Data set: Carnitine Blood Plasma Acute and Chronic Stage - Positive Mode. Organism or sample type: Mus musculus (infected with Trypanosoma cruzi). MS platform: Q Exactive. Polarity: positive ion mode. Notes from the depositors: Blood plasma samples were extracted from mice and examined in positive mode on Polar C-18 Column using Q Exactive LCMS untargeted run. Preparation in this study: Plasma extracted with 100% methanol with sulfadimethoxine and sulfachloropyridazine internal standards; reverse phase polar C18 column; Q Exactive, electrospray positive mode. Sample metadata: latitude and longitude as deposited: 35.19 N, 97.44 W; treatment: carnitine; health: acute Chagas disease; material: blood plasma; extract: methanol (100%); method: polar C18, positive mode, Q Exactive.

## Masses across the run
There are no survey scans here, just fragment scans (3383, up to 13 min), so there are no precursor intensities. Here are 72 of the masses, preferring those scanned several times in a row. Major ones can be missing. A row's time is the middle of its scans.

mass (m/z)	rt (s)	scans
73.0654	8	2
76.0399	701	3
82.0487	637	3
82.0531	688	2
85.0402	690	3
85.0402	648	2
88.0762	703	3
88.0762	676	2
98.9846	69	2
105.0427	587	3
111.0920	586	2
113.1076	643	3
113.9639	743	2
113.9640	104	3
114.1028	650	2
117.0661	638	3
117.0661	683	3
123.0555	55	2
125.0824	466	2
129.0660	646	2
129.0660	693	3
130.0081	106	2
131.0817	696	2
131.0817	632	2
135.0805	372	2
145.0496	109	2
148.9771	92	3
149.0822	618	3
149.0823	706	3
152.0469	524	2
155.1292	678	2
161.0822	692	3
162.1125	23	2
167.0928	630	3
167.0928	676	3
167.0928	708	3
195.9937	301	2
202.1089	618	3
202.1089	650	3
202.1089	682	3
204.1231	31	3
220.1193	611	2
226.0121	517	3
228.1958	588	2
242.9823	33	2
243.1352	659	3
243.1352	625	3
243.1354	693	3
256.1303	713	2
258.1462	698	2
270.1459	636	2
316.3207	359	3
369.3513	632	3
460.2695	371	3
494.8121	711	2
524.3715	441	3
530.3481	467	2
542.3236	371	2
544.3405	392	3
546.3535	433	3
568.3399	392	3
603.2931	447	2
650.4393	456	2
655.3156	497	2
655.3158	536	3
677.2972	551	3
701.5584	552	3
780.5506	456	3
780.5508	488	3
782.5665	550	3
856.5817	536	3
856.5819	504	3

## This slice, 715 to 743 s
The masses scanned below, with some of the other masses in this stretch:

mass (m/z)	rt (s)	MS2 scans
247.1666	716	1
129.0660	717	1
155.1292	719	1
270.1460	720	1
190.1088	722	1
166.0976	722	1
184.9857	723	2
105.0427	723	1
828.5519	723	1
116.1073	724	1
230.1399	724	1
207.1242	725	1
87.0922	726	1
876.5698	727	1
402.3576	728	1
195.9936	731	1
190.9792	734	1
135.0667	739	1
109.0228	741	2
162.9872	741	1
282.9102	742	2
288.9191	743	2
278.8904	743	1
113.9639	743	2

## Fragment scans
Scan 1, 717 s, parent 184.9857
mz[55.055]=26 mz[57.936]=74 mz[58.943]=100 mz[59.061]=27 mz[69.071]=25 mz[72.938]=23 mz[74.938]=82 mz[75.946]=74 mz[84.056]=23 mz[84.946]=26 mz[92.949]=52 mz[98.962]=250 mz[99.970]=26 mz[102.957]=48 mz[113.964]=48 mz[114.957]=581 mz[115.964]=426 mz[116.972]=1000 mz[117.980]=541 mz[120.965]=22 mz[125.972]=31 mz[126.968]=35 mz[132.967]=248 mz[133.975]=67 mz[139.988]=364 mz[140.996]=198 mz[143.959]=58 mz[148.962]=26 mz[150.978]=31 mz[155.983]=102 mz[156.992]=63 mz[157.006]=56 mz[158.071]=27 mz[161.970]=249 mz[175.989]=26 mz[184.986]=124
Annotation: Reads as inorganic or metal-containing ion. Confidence 0.80.

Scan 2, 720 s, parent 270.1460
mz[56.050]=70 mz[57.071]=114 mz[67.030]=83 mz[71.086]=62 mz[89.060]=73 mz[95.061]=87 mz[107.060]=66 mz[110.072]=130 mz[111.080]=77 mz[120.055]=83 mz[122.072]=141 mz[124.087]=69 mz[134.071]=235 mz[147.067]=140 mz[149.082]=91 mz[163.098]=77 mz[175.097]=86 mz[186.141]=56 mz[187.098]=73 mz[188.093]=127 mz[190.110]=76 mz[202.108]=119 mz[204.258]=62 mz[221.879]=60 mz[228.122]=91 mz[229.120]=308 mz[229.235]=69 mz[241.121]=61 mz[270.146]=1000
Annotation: Fragments with one fitting formula: 134.071 C7H8N3+, 124.087 C6H10N3+, 122.072 C6H8N3+, 120.055 C6H6N3+, 110.072 C5H8N3+, 107.060 C6H7N2+, 95.061 C5H7N2+, 89.060 C4H9O2+, 71.086 C5H11+, 67.030 C3H3N2+, 57.071 C4H9+, 56.050 C3H6N+. Often a marker: 110.072 (histidine immonium), 89.060 (polyethylene glycol unit); isomers are possible. No confident formula. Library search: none.

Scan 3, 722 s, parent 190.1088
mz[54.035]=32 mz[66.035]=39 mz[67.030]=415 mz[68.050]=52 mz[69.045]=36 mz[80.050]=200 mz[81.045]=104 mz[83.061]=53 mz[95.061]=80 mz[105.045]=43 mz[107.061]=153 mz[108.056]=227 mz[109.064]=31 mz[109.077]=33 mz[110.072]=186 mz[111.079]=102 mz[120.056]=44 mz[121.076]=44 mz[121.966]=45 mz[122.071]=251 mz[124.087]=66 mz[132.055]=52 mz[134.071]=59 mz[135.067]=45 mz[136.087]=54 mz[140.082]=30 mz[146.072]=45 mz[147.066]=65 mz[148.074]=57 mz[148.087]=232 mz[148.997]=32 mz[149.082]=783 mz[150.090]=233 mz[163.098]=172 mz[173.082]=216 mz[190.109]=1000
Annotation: The ion is C9H12N5+. This scan alone may not settle the call. Confidence 0.97.
Fragment ions:
  190.109 C9H12N5+ precursor
  173.082 C9H9N4+ loss of NH3
  163.098 C8H11N4+ loss of HCN
  150.090 C7H10N4+•
  149.082 C7H9N4+ loss of C2H3N
  148.087 C8H10N3+ loss of CH2N2
  147.066 C7H7N4+ loss of C2H5N
  146.072 C8H8N3+ loss of CH4N2
  136.087 C7H10N3+ loss of C2H2N2
  135.067 C6H7N4+ loss of C3H5N
  134.071 C7H8N3+ loss of C2H4N2
  132.055 C7H6N3+ loss of C2H6N2
  124.087 C6H10N3+ loss of C3H2N2
  122.071 C6H8N3+ loss of C3H4N2
  121.076 C7H9N2+ loss of C2H3N3
  120.056 C6H6N3+ loss of C3H6N2
  110.072 C5H8N3+ loss of C4H4N2
  109.077 C6H9N2+ loss of C3H3N3
  108.056 C5H6N3+ loss of C4H6N2
  107.061 C6H7N2+ loss of C3H5N3
  105.045 C6H5N2+ loss of C3H7N3
  95.061 C5H7N2+ loss of C4H5N3
  83.061 C4H7N2+
  81.045 C4H5N2+
  80.050 C5H6N+
  69.045 C3H5N2+
  68.050 C4H6N+
  67.030 C3H3N2+
  66.035 C4H4N+
  54.035 C3H4N+

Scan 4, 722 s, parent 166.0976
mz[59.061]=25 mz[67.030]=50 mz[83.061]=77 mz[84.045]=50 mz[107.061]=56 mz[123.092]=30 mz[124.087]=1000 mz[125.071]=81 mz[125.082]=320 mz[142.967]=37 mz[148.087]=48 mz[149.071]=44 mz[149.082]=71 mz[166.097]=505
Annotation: Likely formula C8H11N3O ([M+H]+, ion C8H12N3O+). Confidence 0.88.
Structure candidates for C8H11N3O [M+H]+, most likely first:
  N-(2,5-dimethylpyrimidin-4-yl)acetamide, CC(=O)Nc1nc(C)ncc1C (in silico): 0.09
  CC(=O)Nc1cnc(C)nc1C (in silico): 0.04
  CC(=O)Nc1nc(C)cnc1C (in silico): 0.04
  something else: 0.83
Fragment ions:
  166.097 C8H12N3O+ precursor
  149.071 C8H9N2O+ loss of NH3
  148.087 C8H10N3+ loss of H2O
  125.071 C6H9N2O+ loss of C2H3N
  124.087 C6H10N3+ loss of C2H2O
  107.061 C6H7N2+ loss of C2H5NO
  84.045 C4H6NO+ loss of C4H6N2
  83.061 C4H7N2+ loss of C4H5NO
  67.030 C3H3N2+ loss of C5H9NO

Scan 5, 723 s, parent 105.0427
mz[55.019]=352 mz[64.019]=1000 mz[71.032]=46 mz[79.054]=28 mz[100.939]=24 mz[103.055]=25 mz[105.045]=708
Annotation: Tentative composition C6H5N2+. Confidence 0.85.
Fragment ions:
  105.045 C6H5N2+ precursor
  64.019 C4H2N+ loss of C2H3N

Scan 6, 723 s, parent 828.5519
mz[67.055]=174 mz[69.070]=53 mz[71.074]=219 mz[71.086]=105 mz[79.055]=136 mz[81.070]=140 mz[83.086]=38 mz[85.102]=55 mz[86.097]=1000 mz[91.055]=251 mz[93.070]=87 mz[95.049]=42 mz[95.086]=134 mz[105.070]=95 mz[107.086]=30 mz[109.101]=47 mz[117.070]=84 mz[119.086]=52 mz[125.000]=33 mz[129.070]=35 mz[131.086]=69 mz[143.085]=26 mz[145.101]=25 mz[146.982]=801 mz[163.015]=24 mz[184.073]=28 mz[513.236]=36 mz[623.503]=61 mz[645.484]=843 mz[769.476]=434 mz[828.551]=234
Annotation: Likely formula C46H80NO8P ([M+Na]+, ion C46H80NNaO8P+). Confidence 0.82.
Fragment ions:
  828.551 C46H80NNaO8P+ precursor
  645.484 C34H71NaO7P+
  146.982 C2H5NaO4P+
  131.086 C10H11+
  119.086 C9H11+
  117.070 C9H9+
  109.101 C8H13+
  105.070 C8H9+
  95.086 C7H11+
  95.049 C6H7O+
  93.070 C7H9+
  91.055 C7H7+
  86.097 C5H12N+
  85.102 C6H13+
  81.070 C6H9+
  79.055 C6H7+
  71.086 C5H11+
  69.070 C5H9+
  67.055 C5H7+

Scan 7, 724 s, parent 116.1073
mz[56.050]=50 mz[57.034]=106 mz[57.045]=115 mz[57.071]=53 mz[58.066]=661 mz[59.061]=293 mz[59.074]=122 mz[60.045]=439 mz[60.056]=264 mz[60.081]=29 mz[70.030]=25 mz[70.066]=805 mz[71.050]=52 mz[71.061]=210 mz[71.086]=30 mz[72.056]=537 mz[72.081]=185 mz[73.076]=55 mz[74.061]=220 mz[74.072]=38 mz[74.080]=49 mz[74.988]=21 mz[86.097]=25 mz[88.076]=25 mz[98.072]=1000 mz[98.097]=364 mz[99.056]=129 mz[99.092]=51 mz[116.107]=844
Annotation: The ion is C6H14NO+. Confidence 1.00.
Fragment ions:
  116.107 C6H14NO+ precursor
  98.097 C6H12N+ loss of H2O
  74.061 C3H8NO+ loss of C3H6
  72.081 C4H10N+ loss of C2H4O
  71.050 C4H7O+ loss of C2H7N
  70.066 C4H8N+ loss of C2H6O
  60.045 C2H6NO+ loss of C4H8
  58.066 C3H8N+ loss of C3H6O
  57.071 C4H9+ loss of C2H5NO
  57.034 C3H5O+ loss of C3H9N
  56.050 C3H6N+ loss of C3H8O

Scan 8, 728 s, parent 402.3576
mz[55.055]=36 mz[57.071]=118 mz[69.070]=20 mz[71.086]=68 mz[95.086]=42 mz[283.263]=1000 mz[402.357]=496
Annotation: The ion is C23H48NO4+.

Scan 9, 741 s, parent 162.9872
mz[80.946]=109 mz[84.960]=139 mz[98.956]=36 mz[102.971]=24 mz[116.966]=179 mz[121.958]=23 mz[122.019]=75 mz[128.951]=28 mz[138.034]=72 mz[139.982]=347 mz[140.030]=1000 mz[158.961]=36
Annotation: Reads as inorganic or metal-containing ion. Confidence 0.65.

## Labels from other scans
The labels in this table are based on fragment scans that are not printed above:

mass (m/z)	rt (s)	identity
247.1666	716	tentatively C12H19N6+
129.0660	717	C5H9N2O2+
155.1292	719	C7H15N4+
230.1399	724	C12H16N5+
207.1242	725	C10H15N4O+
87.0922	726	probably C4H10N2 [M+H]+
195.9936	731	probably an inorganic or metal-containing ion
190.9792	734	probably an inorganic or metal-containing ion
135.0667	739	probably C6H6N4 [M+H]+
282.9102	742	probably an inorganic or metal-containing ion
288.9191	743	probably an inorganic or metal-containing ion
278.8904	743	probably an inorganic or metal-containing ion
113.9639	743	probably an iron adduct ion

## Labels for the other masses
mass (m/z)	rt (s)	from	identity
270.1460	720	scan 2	unlabelled
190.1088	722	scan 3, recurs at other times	probably C9H12N5+ (perhaps background, or a peak's tail)
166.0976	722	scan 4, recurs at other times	probably C8H11N3O [M+H]+ (perhaps background, or a peak's tail)
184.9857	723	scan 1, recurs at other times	probably an inorganic or metal-containing ion (perhaps background, or a peak's tail)
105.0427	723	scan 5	tentatively C6H5N2+
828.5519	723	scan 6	probably C46H80NO8P [M+Na]+
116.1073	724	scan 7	C6H14NO+
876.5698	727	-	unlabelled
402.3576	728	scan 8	probably C23H48NO4+
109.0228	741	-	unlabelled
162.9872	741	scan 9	probably an inorganic or metal-containing ion